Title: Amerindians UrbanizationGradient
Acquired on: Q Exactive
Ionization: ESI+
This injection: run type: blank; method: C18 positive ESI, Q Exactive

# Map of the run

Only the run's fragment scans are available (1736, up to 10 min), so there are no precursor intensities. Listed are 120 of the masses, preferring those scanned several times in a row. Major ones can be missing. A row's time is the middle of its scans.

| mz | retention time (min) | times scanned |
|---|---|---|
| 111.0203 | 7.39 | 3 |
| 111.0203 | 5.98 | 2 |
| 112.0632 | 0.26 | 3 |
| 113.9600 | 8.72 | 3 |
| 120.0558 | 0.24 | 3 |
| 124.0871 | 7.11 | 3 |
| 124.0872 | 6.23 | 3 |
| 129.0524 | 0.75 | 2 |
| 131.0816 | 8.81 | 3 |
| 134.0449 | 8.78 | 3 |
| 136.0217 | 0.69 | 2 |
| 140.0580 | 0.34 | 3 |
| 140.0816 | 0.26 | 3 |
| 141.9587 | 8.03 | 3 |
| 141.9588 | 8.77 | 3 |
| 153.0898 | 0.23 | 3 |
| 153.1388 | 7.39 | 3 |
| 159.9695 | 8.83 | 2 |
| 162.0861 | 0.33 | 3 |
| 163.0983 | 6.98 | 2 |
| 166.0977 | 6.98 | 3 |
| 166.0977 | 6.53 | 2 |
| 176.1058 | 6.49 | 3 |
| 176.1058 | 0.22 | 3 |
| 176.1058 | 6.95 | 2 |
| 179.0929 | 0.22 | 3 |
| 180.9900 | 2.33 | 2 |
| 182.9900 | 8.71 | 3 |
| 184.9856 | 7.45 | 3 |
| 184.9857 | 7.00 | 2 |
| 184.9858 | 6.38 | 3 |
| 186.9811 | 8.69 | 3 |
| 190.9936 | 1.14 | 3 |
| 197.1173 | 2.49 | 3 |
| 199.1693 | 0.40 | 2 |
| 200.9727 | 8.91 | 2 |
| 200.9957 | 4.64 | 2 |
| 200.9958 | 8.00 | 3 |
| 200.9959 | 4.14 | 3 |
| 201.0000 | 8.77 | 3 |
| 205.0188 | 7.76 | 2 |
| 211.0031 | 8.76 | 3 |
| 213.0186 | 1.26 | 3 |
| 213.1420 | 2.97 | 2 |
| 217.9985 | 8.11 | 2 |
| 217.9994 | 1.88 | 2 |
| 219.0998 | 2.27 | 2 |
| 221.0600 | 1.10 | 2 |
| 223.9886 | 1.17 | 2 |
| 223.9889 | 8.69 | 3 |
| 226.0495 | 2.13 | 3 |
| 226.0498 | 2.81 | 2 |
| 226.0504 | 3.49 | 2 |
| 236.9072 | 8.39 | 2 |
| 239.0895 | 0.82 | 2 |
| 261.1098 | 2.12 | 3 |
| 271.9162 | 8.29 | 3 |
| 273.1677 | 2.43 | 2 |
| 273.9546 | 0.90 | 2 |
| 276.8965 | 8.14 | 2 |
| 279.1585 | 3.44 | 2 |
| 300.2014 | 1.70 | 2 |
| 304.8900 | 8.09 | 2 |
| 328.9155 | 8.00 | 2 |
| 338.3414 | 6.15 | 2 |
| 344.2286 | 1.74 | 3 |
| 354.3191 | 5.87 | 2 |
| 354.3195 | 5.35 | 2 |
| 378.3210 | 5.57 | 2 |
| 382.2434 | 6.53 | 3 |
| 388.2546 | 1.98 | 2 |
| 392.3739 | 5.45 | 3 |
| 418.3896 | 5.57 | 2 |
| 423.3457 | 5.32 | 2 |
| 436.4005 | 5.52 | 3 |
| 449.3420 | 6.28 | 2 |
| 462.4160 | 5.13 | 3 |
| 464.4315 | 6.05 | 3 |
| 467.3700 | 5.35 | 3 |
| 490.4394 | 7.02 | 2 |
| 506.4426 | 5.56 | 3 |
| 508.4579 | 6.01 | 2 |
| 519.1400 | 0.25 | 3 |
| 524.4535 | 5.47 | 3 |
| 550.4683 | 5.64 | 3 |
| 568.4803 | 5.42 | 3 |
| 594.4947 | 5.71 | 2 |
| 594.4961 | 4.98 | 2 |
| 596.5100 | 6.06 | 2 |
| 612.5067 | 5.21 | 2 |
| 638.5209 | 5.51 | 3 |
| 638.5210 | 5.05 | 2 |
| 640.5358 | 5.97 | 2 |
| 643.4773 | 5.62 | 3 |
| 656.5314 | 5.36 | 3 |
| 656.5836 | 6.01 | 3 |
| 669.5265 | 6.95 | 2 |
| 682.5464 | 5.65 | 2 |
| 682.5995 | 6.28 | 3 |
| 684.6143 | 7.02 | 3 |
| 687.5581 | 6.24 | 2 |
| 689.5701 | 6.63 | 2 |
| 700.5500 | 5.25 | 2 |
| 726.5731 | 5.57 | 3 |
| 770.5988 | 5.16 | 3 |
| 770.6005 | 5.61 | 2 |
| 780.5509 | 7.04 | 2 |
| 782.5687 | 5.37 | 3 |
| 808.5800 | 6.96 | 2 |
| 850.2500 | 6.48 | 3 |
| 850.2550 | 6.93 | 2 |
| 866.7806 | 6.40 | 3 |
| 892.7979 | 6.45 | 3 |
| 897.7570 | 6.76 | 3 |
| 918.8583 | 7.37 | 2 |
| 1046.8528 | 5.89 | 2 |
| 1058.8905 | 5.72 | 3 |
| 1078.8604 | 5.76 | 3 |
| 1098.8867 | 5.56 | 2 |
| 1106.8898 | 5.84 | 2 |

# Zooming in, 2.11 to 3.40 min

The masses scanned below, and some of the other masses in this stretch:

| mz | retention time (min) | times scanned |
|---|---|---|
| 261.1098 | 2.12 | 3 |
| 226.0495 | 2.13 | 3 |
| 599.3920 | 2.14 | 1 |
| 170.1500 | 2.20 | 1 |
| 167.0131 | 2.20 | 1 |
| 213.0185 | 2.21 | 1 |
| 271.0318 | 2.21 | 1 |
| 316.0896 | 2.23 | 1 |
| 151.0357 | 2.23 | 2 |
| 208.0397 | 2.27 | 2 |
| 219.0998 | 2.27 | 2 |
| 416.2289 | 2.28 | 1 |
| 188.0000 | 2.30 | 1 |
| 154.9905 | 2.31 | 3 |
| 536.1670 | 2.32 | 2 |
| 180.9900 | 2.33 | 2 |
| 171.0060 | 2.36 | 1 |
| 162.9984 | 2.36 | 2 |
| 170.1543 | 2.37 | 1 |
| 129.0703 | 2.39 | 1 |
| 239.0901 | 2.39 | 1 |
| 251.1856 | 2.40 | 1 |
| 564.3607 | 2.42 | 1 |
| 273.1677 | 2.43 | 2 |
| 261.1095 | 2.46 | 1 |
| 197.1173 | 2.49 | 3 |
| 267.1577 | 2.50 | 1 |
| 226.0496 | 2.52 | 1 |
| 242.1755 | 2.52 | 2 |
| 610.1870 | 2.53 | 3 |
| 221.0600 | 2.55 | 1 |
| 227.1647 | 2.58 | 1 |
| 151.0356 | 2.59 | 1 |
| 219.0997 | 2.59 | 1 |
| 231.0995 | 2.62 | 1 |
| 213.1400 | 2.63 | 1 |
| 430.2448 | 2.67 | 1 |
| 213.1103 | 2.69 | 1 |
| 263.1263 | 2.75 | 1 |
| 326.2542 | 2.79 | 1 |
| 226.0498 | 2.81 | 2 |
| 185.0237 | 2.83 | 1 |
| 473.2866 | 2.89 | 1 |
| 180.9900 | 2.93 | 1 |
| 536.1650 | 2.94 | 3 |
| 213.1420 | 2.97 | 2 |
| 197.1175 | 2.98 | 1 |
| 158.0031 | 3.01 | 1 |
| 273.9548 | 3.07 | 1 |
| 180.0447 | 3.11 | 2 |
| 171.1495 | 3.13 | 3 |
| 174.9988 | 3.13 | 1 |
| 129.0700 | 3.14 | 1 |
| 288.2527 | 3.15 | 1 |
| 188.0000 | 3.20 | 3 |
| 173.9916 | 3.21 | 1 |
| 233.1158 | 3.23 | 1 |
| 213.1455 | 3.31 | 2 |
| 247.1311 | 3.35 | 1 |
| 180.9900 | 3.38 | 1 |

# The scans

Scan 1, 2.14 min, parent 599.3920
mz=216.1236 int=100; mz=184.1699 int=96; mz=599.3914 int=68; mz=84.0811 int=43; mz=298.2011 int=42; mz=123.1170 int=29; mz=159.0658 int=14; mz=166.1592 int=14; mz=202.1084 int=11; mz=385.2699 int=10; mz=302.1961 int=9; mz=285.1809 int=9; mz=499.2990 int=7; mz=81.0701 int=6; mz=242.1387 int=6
Ion formula probably C31H55N2O9+.
Peak formulas, by exact mass:
m/z 81.0701 C6H9+
m/z 84.0811 C5H10N+
m/z 123.1170 C9H15+
m/z 159.0658 C7H11O4+
m/z 166.1592 C11H20N+
m/z 184.1699 C11H22NO+
m/z 202.1084 C9H16NO4+
m/z 216.1236 C10H18NO4+
m/z 242.1387 C12H20NO4+
m/z 285.1809 C14H25N2O4+
m/z 298.2011 C16H28NO4+
m/z 302.1961 C15H28NO5+
m/z 385.2699 C20H37N2O5+
m/z 499.2990 C25H43N2O8+
m/z 599.3914 C31H55N2O9+ precursor

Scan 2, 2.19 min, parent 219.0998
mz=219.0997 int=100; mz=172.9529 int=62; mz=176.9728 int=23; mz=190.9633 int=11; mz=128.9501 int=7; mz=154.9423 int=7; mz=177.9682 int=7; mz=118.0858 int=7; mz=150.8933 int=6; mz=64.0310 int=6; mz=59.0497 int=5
Ion formula probably C13H15O3+. A better scan would help confirm this.

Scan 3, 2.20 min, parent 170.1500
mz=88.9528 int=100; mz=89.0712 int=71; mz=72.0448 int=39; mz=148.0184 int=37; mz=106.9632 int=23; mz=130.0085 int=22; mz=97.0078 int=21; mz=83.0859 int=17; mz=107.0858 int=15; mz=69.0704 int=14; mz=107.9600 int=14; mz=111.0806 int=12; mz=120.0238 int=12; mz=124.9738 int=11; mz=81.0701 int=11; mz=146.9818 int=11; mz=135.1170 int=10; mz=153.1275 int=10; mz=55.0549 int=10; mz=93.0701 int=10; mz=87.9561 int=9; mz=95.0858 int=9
No confident match or formula.

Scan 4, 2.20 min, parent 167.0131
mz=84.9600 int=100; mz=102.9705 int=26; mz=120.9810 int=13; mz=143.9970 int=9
Likely inorganic or metal-containing ion.

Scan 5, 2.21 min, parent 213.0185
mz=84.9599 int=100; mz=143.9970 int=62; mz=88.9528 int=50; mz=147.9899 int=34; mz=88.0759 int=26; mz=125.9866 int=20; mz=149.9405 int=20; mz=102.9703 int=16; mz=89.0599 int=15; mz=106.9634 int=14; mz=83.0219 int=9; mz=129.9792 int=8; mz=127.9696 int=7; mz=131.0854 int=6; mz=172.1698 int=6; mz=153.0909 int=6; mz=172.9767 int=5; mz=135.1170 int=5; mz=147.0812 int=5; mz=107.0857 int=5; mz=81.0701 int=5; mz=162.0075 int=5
Likely inorganic or metal-containing ion.

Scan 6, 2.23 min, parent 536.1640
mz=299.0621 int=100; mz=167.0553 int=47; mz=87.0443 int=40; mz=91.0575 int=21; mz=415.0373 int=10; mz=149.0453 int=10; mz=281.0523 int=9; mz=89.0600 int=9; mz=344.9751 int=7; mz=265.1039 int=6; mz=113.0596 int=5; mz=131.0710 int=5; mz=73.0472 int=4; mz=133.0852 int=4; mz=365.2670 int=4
Likely siloxane background ion.

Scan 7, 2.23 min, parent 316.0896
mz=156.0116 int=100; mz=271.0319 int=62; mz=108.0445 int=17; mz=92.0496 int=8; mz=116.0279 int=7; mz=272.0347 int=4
Ion formula probably C13H15N3NaO5+. Another ion of the same compound would help confirm this. Some main peaks are unassigned, so the spectrum may be mixed.

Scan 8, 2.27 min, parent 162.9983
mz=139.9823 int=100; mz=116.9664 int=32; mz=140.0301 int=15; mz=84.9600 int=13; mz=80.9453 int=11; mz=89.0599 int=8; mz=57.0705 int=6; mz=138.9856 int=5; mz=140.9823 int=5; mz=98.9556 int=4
Likely inorganic or metal-containing ion.

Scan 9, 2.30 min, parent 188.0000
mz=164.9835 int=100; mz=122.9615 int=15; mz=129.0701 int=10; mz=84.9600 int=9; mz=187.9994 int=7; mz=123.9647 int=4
Likely inorganic or metal-containing ion.

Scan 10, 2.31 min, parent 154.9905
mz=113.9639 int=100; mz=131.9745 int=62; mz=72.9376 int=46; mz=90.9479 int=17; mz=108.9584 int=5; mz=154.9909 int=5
Likely inorganic or metal-containing ion.

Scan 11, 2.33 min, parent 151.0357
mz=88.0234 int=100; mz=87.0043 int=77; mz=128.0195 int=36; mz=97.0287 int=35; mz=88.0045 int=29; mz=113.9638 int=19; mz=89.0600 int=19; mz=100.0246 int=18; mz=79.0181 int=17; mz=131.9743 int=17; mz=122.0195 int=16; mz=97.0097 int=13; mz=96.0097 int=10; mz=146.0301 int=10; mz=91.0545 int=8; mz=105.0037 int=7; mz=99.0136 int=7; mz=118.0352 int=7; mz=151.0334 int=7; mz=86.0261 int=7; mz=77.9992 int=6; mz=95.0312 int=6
Reads as magnesium adduct ion (MgC5H7N2O2+).

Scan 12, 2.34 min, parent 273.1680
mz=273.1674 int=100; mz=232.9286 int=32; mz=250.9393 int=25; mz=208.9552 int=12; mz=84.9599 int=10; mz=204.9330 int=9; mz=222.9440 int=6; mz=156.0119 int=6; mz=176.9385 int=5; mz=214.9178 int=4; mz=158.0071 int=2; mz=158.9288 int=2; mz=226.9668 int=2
Composition C12H26NaO5+; not identified further. Another ion of the same compound would help confirm this.

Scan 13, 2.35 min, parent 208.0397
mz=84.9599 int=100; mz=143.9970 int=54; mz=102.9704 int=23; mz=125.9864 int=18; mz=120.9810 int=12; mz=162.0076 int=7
Reads as calcium adduct ion (CaC7H10N3O2+).

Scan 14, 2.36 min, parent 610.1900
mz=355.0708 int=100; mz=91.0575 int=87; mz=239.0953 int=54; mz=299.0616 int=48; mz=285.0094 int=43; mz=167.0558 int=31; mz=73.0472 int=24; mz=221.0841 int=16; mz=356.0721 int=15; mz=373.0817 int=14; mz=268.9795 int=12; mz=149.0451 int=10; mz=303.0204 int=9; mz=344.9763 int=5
Likely siloxane background ion.

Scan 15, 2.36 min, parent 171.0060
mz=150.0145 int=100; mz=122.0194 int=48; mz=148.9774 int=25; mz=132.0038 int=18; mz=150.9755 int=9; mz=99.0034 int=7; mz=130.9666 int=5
Ion formula probably C8H4NaO3+. Another ion of the same compound would help confirm this. Some main peaks are unassigned, so the spectrum may be mixed.

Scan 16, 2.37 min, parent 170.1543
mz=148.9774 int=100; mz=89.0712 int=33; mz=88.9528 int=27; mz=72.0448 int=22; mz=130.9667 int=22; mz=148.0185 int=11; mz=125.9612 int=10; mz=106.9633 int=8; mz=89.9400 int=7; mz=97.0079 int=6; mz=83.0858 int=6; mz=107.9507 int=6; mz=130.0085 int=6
Ion formula probably C10H20NO+. Some main peaks are unassigned, so the spectrum may be mixed.

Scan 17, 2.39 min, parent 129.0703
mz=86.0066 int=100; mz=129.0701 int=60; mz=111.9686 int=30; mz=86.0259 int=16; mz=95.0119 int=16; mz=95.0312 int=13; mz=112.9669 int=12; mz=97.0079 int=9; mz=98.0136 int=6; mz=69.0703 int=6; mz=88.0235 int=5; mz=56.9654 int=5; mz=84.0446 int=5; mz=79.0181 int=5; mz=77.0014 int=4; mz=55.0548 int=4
Ion formula probably C10H9+. Some main peaks are unassigned, so the spectrum may be mixed.

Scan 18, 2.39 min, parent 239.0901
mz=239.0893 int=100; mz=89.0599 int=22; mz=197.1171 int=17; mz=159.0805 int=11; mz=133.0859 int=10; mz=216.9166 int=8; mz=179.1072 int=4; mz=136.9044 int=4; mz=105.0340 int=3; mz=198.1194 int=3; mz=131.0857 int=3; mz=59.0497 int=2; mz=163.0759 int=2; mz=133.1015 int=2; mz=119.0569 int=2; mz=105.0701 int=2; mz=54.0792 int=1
Composition C10H16NaO5+; not identified further. Another ion of the same compound would help confirm this.

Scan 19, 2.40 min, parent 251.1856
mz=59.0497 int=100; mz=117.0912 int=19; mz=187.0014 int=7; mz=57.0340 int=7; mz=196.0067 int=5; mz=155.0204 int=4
Tentatively Tetrapropylene glycol, CC(O)COC(C)COC(C)COC(C)CO (C12H26O5, [M+H]+). Class: Organooxygen compounds.
Ranked candidates for C12H26O5 [M+H]+:
0.53 Tetrapropylene glycol, CC(O)COC(C)COC(C)COC(C)CO
0.07 CC(O)COCC(C)OC(C)COCC(C)O
0.06 1-[2-[2-(2-hydroxypropoxy)propoxy]propoxy]propan-2-ol, CC(O)COCC(C)OCC(C)OCC(C)O
0.04 3-[3-[3-(3-hydroxypropoxy)propoxy]propoxy]propan-1-ol, OCCCOCCCOCCCOCCCO
0.30 none of these
Peak formulas, by exact mass:
m/z 57.0340 C3H5O+
m/z 59.0497 C3H7O+
m/z 117.0912 C6H13O2+

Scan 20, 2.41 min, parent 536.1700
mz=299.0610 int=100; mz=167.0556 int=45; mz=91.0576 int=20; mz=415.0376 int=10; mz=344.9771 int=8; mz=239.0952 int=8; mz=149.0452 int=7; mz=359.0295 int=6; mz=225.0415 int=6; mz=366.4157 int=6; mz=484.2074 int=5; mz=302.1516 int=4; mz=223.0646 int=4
Likely siloxane background ion.

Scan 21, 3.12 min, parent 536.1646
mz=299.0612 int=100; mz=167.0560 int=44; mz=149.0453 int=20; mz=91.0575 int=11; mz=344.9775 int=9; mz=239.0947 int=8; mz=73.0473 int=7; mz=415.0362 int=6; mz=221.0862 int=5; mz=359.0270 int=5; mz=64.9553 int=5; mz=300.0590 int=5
Likely siloxane background ion.

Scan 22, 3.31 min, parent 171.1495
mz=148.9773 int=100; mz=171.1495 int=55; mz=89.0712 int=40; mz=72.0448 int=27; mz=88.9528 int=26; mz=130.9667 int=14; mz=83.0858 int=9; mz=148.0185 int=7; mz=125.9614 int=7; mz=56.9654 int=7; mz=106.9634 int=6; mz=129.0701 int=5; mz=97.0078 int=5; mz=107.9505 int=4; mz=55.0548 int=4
Ion formula probably C9H19N2O+. Some main peaks are unassigned, so the spectrum may be mixed.

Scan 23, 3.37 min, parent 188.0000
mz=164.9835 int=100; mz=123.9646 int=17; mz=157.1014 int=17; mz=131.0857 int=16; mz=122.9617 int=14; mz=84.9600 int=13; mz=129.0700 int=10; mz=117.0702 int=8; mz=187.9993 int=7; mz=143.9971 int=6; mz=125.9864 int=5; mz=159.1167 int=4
Likely inorganic or metal-containing ion.

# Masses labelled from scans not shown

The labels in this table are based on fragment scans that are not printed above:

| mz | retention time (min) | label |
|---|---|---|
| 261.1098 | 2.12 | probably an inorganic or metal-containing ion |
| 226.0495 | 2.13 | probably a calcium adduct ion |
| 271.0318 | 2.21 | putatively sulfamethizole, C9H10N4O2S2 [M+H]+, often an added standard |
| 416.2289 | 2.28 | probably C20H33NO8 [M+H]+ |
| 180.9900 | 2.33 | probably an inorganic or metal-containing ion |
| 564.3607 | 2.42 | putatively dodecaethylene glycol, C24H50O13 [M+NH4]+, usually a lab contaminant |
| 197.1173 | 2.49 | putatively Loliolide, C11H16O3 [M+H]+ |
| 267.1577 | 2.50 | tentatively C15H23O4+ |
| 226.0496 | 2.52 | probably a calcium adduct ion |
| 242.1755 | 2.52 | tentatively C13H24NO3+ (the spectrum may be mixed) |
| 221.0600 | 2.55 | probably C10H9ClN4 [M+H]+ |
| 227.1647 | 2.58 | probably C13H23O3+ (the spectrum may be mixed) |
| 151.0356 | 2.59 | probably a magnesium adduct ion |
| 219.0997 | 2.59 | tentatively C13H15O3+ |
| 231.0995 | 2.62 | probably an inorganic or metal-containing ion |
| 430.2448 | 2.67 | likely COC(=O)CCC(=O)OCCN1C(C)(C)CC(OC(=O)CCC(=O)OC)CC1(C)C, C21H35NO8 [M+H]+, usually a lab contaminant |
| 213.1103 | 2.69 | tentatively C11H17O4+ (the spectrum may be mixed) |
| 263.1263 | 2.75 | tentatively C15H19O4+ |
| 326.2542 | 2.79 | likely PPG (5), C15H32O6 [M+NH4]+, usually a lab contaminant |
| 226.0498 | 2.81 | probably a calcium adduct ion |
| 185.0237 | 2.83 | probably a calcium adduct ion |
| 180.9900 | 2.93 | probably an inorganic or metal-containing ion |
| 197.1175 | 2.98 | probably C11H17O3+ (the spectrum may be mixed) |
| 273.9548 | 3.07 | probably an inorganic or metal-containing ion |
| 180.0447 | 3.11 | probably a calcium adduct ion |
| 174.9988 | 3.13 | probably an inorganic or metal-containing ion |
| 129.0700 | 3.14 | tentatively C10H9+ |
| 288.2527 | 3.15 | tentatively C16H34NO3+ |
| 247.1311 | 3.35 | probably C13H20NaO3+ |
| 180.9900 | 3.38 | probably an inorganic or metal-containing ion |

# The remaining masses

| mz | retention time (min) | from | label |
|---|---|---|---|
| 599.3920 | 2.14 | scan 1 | tentatively C31H55N2O9+ |
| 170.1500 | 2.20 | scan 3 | unknown |
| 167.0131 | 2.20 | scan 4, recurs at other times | probably an inorganic or metal-containing ion (perhaps background, or a peak's tail) |
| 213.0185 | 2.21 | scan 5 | probably an inorganic or metal-containing ion |
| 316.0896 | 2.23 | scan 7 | tentatively C13H15N3NaO5+ (the spectrum may be mixed) |
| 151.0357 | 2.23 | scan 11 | probably a magnesium adduct ion |
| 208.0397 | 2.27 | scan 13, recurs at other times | probably a calcium adduct ion (perhaps background, or a peak's tail) |
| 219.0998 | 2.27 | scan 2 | tentatively C13H15O3+ |
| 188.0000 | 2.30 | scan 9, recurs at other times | probably an inorganic or metal-containing ion (perhaps background, or a peak's tail) |
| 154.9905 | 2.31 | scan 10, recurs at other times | probably an inorganic or metal-containing ion (perhaps background, or a peak's tail) |
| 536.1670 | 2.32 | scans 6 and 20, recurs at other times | probably a siloxane background ion (perhaps background, or a peak's tail) |
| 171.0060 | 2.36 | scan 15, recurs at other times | tentatively C8H4NaO3+ (the spectrum may be mixed) (perhaps background, or a peak's tail) |
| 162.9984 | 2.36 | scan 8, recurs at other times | probably an inorganic or metal-containing ion (perhaps background, or a peak's tail) |
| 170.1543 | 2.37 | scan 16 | tentatively C10H20NO+ (the spectrum may be mixed) |
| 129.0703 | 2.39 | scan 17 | tentatively C10H9+ (the spectrum may be mixed) |
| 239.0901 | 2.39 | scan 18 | probably C10H16NaO5+ |
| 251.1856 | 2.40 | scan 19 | tentatively Tetrapropylene glycol, C12H26O5 [M+H]+, usually a lab contaminant |
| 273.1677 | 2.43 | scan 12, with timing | probably [M+Na]+ of the molecule that gives 251.1856 (tentatively Tetrapropylene glycol), usually a lab contaminant |
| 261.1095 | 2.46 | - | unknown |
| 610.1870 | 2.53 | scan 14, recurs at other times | probably a siloxane background ion (perhaps background, or a peak's tail) |
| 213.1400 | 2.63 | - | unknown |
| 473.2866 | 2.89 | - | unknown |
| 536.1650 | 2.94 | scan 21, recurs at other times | probably a siloxane background ion (perhaps background, or a peak's tail) |
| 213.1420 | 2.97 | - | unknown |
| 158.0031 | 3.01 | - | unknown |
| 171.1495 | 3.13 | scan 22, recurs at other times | tentatively C9H19N2O+ (the spectrum may be mixed) (perhaps background, or a peak's tail) |
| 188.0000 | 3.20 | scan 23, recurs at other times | probably an inorganic or metal-containing ion (perhaps background, or a peak's tail) |
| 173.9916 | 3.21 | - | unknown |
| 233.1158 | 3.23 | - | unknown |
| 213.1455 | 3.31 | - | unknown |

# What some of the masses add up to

- At 2.40 min, 2 masses probably come from one molecule, tentatively Tetrapropylene glycol (C12H26O5), usually a lab contaminant: 251.1856 [M+H]+ and 273.1677 [M+Na]+.